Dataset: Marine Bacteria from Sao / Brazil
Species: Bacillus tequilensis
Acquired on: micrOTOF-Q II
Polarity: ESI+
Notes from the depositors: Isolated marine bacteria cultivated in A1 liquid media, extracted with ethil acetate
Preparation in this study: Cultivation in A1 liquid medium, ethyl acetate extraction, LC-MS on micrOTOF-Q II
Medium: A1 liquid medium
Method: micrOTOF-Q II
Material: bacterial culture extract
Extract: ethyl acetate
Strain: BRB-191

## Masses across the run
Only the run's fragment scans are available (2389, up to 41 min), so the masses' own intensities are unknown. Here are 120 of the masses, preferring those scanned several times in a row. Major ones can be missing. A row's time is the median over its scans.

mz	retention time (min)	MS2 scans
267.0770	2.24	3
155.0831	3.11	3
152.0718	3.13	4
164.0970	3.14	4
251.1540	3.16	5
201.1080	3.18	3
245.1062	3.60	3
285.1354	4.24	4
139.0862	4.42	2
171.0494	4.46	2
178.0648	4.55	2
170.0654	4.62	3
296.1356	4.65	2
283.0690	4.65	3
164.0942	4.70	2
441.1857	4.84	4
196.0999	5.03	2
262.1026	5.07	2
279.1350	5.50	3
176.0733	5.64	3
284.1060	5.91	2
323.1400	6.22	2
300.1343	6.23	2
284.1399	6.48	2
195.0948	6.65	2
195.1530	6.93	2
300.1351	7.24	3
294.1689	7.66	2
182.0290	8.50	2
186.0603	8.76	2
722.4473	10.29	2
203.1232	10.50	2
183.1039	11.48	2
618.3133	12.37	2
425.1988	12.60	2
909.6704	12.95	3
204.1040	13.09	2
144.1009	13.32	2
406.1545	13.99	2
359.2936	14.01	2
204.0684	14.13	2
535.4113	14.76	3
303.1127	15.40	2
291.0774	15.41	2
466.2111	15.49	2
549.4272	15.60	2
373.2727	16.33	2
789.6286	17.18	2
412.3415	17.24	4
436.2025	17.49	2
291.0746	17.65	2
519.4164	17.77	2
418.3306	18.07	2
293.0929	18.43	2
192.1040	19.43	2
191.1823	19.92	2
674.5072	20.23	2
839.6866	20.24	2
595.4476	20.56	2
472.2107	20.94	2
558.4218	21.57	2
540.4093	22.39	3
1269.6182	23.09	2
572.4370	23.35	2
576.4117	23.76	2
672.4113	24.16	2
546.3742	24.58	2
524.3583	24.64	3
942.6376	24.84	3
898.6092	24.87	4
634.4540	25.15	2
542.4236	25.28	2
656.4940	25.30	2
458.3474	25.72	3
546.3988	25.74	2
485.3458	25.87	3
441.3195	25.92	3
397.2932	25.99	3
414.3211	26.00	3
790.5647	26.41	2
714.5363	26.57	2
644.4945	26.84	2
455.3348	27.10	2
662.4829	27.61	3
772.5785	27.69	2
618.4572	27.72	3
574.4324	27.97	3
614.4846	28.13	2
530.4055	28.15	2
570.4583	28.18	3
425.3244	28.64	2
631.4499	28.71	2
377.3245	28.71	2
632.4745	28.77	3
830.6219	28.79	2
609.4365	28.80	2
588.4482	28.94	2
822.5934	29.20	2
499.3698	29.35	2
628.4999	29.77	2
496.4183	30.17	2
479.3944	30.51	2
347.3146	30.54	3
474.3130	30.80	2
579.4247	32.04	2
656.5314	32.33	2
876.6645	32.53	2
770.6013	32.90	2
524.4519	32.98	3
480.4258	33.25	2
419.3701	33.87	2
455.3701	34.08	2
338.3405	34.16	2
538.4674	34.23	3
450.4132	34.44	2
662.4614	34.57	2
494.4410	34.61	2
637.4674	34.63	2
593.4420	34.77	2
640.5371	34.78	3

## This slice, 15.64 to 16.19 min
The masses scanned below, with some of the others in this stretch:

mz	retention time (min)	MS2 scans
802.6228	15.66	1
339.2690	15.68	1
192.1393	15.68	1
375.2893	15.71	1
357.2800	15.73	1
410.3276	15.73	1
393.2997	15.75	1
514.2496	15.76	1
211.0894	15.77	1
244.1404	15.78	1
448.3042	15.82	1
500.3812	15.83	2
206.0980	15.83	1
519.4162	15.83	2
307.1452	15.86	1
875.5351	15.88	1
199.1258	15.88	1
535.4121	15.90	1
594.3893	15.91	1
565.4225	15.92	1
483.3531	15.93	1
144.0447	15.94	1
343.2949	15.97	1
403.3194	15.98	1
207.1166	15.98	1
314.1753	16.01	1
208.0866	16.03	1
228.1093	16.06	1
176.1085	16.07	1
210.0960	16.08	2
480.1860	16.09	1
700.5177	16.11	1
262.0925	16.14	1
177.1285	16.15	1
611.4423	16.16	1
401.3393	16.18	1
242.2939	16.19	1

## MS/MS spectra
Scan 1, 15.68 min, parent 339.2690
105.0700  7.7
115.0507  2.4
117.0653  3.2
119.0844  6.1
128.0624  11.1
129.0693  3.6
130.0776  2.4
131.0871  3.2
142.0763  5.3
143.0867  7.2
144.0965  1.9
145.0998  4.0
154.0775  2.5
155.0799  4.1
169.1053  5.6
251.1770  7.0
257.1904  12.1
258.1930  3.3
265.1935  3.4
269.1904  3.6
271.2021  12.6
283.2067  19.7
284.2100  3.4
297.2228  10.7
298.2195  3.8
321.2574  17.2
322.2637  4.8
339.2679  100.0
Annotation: Ion formula probably C24H35O+. (p = 0.58).
Fragment ions: m/z 339.2679 C24H35O+ (precursor) | m/z 321.2574 C24H33+ (loss of H2O) | m/z 297.2228 C21H29O+ (loss of C3H6) | m/z 283.2067 C20H27O+ (loss of C4H8) | m/z 271.2021 C19H27O+ (loss of C5H8) | m/z 269.1904 C19H25O+ (loss of C5H10) | m/z 265.1935 C20H25+ (loss of C4H10O) | m/z 257.1904 C18H25O+ (loss of C6H10) | m/z 251.1770 C19H23+ (loss of C5H12O) | m/z 145.0998 C11H13+ | m/z 129.0693 C10H9+ | m/z 119.0844 C9H11+ | m/z 105.0700 C8H9+

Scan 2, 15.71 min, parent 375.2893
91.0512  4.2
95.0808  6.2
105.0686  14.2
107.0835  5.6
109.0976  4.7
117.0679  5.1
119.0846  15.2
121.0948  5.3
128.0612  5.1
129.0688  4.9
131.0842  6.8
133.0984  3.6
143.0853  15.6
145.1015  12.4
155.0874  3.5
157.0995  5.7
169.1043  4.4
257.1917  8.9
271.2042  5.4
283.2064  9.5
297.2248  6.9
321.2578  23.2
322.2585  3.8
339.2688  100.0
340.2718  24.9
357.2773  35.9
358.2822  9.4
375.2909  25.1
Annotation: The ion is C24H39O3+. (p = 0.99).
Fragment ions: m/z 375.2909 C24H39O3+ (precursor) | m/z 357.2773 C24H37O2+ (loss of H2O) | m/z 339.2688 C24H35O+ (loss of 2 H2O) | m/z 321.2578 C24H33+ (loss of 3 H2O) | m/z 271.2042 C19H27O+ | m/z 157.0995 C12H13+ | m/z 145.1015 C11H13+ | m/z 143.0853 C11H11+ | m/z 131.0842 C10H11+ | m/z 129.0688 C10H9+ | m/z 119.0846 C9H11+ | m/z 117.0679 C9H9+ | m/z 107.0835 C8H11+ | m/z 105.0686 C8H9+

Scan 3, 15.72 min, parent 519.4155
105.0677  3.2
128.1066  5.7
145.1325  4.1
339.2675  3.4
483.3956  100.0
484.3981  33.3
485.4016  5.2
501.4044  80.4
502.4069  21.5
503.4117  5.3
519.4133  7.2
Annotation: Ion C31H55N2O4+, likely [M+H]+ of C31H54N2O4; structure open. (p = 0.97).
Structure candidates for C31H54N2O4 [M+H]+, most likely first: 0.16 CC(=O)NCCCCCNC(=O)CCC(C)C1CCC2C3CCC4CC(O)CCC4(C)C3CC(O)C12C (in silico) | 0.84 none of these
Fragment ions: m/z 519.4133 C31H55N2O4+ (precursor) | m/z 501.4044 C31H53N2O3+ (loss of H2O) | m/z 483.3956 C31H51N2O2+ (loss of 2 H2O) | m/z 145.1325 C7H17N2O+ | m/z 128.1066 C7H14NO+

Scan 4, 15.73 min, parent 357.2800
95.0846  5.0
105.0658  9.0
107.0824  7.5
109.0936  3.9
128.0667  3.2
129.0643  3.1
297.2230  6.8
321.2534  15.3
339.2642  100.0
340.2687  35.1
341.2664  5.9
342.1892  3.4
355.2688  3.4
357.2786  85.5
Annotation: Ion formula probably C24H37O2+. (p = 0.60).
Fragment ions: m/z 357.2786 C24H37O2+ (precursor) | m/z 339.2642 C24H35O+ (loss of H2O) | m/z 321.2534 C24H33+ (loss of 2 H2O) | m/z 297.2230 C21H29O+ (loss of C3H8O) | m/z 95.0846 C7H11+

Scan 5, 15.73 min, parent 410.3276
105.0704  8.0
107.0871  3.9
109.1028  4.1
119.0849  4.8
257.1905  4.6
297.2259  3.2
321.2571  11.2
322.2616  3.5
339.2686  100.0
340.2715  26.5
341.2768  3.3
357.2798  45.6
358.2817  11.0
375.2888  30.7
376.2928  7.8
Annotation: Ion C24H44NO4+, likely [M+NH4]+ of C24H40O4; structure open. (p = 0.98).
Structure candidates for C24H40O4 [M+NH4]+, most likely first: 0.16 3alpha,7alpha,12alpha-Trihydroxy-5beta-cholan-24-al, CC(CCC=O)C1CCC2C3C(O)CC4CC(O)CCC4(C)C3CC(O)C12C | 0.07 CC1CCC2(C)C(C1)CC(O)C1C3CCC(C(C)CCC(=O)O)C3C(O)CC12 | 0.05 CC(CCC(=O)O)C1CCC2C3CCC4CC(O)CCC4(C)C3C(O)CC12C | 0.72 none of these
Fragment ions: m/z 375.2888 C24H39O3+ (loss of H2O + NH3) | m/z 357.2798 C24H37O2+ (loss of 2 H2O + NH3) | m/z 339.2686 C24H35O+ | m/z 321.2571 C24H33+ | m/z 119.0849 C9H11+ | m/z 105.0704 C8H9+

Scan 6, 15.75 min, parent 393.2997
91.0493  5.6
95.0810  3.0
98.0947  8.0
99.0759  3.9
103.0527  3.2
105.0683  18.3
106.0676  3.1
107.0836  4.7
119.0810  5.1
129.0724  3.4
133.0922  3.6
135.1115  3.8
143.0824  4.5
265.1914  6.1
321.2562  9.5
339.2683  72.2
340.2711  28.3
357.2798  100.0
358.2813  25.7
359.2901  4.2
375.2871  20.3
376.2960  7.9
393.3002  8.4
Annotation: Appears at about the same time as scan 5, and the two masses fit one molecule, C24H40O4, as [M+NH4]+ there and [M+H]+ here. The ion is then C24H41O4+.
Fragment ions: m/z 375.2871 C24H39O3+ (loss of H2O) | m/z 357.2798 C24H37O2+ (loss of 2 H2O) | m/z 339.2683 C24H35O+ (loss of 3 H2O) | m/z 321.2562 C24H33+ | m/z 107.0836 C8H11+ | m/z 105.0683 C8H9+

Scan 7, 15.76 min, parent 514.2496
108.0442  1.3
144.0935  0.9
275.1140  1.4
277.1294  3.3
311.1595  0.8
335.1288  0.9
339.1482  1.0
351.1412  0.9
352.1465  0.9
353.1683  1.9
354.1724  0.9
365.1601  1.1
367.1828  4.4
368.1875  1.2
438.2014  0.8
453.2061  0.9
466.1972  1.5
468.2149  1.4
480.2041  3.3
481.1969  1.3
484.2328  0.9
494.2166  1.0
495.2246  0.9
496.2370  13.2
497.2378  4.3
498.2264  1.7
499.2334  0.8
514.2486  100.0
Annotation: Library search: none. No formula scored well. Neutral losses: H2O to 496.2370.

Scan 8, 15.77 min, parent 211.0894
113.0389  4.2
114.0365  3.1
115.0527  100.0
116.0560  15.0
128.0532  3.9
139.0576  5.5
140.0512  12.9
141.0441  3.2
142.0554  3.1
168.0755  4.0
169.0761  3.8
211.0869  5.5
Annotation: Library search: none. Candidate ion formulas, none certain: C10H15N2OS+, score 0.31.

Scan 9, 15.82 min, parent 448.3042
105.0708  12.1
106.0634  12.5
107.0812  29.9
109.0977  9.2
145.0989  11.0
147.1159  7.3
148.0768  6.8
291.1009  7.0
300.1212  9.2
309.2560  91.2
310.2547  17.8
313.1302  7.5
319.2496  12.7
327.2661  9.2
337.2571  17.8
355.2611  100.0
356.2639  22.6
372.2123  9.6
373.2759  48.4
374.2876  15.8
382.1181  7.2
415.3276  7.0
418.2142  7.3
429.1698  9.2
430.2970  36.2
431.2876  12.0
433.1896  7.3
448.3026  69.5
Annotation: Ion C26H42NO5+, likely [M+H]+ of C26H41NO5; structure open. (p = 0.76).
Fragment ions: m/z 448.3026 C26H42NO5+ (precursor) | m/z 430.2970 C26H40NO4+ (loss of H2O) | m/z 373.2759 C24H37O3+ (loss of C2H5NO2) | m/z 355.2611 C24H35O2+ (loss of C2H7NO3) | m/z 327.2661 C23H35O+ | m/z 310.2547 C22H32N+ | m/z 309.2560 C23H33+ | m/z 147.1159 C11H15+ | m/z 145.0989 C11H13+ | m/z 106.0634 C7H8N+ | m/z 105.0708 C8H9+

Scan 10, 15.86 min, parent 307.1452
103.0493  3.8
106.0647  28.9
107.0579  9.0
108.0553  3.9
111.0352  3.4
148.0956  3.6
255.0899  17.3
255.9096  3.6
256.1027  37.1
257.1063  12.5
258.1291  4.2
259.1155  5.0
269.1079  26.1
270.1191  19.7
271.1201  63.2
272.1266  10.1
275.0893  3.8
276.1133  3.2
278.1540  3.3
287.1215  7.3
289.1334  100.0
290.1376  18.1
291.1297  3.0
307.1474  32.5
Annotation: Ion C19H19N2O2+, likely [M+H]+ of C19H18N2O2; structure open. (p = 0.81).
Fragment ions: m/z 289.1334 C19H17N2O+ (loss of H2O) | m/z 271.1201 C19H15N2+ (loss of 2 H2O) | m/z 255.0899 C18H11N2+ | m/z 106.0647 C7H8N+

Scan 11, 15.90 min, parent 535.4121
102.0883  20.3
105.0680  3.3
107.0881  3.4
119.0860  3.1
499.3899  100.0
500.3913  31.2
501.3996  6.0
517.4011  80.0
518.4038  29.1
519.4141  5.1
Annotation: Ion C31H55N2O5+, likely [M+H]+ of C31H54N2O5; structure open. (p = 0.92).
Structure candidates for C31H54N2O5 [M+H]+, most likely first: 0.06 CC(=O)N(O)CCCCCNC(=O)CCC(C)C1CCC2C3C(O)CC4CC(O)CCC4(C)C3CCC12C (in silico) | 0.05 CC(=O)N(O)CCCCCNC(=O)CCC(C)C1CCC2C3CCC4CC(O)CCC4(C)C3CC(O)C12C (in silico) | 0.89 none of these
Fragment ions: m/z 517.4011 C31H53N2O4+ (loss of H2O) | m/z 499.3899 C31H51N2O3+ (loss of 2 H2O)

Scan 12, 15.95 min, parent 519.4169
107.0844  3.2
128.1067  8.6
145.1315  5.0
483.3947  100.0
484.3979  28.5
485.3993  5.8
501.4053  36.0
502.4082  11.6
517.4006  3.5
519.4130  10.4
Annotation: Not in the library, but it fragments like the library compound (CC(CCC(=O)N(C)C)C1CCC2C3CCC4CC(O)CCC4(C)C3CC(O)C12C) offset by +99.0684 = +C5H9NO. Likely C31H54N2O4, observed as [M+H]+. Treat the relationship as a lead only.
Fragment ions: m/z 519.4130 C31H55N2O4+ (precursor) | m/z 501.4053 C31H53N2O3+ (loss of H2O) | m/z 483.3947 C31H51N2O2+ (loss of 2 H2O) | m/z 128.1067 C7H14NO+ | m/z 107.0844 C8H11+

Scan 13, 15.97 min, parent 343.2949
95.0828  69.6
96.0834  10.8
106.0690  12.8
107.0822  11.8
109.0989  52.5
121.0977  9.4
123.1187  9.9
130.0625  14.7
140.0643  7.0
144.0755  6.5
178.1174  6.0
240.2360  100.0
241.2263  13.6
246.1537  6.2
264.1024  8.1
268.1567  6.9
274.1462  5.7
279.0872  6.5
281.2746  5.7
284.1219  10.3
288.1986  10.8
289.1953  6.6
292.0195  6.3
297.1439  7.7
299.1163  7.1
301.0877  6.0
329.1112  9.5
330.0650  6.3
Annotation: Ion formula probably C19H39N2O3+.

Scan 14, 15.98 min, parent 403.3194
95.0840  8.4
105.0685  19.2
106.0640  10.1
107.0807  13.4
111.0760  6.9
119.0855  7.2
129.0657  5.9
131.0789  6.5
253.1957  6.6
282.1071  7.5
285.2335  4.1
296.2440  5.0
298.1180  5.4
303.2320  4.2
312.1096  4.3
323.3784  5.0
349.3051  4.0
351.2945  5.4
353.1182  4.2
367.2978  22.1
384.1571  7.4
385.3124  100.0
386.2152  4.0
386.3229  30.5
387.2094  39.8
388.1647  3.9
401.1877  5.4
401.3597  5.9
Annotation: Ion formula probably C26H43O3+. (p = 0.60).
Fragment ions: m/z 385.3124 C26H41O2+ (loss of H2O) | m/z 367.2978 C26H39O+ (loss of 2 H2O) | m/z 349.3051 C23H41O2+ (loss of C3H2O) | m/z 303.2320 C20H31O2+ | m/z 119.0855 C9H11+ | m/z 105.0685 C8H9+ | m/z 95.0840 C7H11+

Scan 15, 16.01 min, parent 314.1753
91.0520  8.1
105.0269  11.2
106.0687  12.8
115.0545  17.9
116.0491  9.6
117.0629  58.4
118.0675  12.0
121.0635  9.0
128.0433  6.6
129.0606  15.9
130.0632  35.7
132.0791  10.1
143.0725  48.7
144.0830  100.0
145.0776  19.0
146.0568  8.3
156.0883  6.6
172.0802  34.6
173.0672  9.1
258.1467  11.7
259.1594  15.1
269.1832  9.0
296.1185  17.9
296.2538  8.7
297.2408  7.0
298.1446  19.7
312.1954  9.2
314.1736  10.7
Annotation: Ion formula probably C19H24NO3+. Much of the strong signal is not assigned to this ion.

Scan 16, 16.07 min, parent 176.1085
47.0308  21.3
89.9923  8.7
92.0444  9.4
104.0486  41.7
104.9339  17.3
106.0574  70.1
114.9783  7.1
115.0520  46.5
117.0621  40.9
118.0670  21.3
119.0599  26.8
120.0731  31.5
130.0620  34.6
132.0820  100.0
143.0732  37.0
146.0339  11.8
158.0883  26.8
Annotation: Ion formula probably C11H14NO+. Much of the strong signal is not assigned to this ion.

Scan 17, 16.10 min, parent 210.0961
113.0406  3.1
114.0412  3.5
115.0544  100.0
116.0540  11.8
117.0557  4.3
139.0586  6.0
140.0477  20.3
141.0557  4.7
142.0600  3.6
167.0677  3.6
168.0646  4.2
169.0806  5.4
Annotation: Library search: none. Candidate ion formulas, none certain: C11H16NOS+, score 0.27.

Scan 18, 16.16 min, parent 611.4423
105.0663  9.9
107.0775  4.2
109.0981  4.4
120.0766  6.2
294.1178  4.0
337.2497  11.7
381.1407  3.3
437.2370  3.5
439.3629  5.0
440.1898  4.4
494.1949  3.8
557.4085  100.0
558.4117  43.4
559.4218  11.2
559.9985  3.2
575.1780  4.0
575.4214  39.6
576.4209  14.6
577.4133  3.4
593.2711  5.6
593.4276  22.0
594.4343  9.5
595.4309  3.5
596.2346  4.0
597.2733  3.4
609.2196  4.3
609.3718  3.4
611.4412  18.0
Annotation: Ion C37H59N2O5+, likely [M+H]+ of C37H58N2O5; structure open. (p = 0.87).
Structure candidates for C37H58N2O5 [M+H]+, most likely first: 0.15 CC(CCC(=O)NCCCCCNC(=O)Cc1ccccc1)C1CCC2C3C(O)CC4CC(O)CCC4(C)C3CC(O)C12C (in silico) | 0.05 Cc1ccc(C(=O)NCCCCCNC(=O)CCC(C)C2CCC3C4C(O)CC5CC(O)CCC5(C)C4CC(O)C23C)cc1 (in silico) | 0.80 none of these
Fragment ions: m/z 611.4412 C37H59N2O5+ (precursor) | m/z 593.4276 C37H57N2O4+ (loss of H2O) | m/z 575.4214 C37H55N2O3+ (loss of 2 H2O) | m/z 557.4085 C37H53N2O2+ (loss of 3 H2O) | m/z 105.0663 C3H9N2O2+

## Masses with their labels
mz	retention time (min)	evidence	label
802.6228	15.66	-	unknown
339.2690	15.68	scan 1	tentatively C24H35O+
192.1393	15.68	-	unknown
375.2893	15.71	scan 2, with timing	probably [M+H-H2O]+ of the molecule that gives 410.3276 (C24H40O4)
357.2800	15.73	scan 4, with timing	probably [M+H-2H2O]+ of the molecule that gives 410.3276 (C24H40O4)
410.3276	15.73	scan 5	probably C24H40O4 [M+NH4]+
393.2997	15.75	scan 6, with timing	probably [M+H]+ of the molecule that gives 410.3276 (C24H40O4)
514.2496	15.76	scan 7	unknown
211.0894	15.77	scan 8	unknown
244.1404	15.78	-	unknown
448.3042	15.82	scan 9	probably C26H41NO5 [M+H]+
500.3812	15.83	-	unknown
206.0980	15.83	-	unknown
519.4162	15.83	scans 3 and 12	probably C31H54N2O4 [M+H]+
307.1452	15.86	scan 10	probably C19H18N2O2 [M+H]+
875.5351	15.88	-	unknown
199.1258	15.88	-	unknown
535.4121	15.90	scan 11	probably C31H54N2O5 [M+H]+
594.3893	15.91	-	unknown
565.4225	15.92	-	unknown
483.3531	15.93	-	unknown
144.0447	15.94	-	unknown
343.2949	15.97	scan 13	tentatively C19H39N2O3+
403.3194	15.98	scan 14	tentatively C26H43O3+
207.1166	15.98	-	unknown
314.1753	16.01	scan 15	tentatively C19H24NO3+ (the spectrum may be mixed)
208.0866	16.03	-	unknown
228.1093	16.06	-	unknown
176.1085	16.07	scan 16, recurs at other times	tentatively C11H14NO+ (the spectrum may be mixed) (perhaps background, or a peak's tail)
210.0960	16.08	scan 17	unknown
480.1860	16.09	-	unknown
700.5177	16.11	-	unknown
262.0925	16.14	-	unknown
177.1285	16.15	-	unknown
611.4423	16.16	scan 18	probably C37H58N2O5 [M+H]+
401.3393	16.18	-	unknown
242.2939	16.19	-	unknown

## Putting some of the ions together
- At 15.73 min, 4 masses probably come from one molecule, C24H40O4: 410.3276 [M+NH4]+, 393.2997 [M+H]+, 375.2893 [M+H-H2O]+ and 357.2800 [M+H-2H2O]+.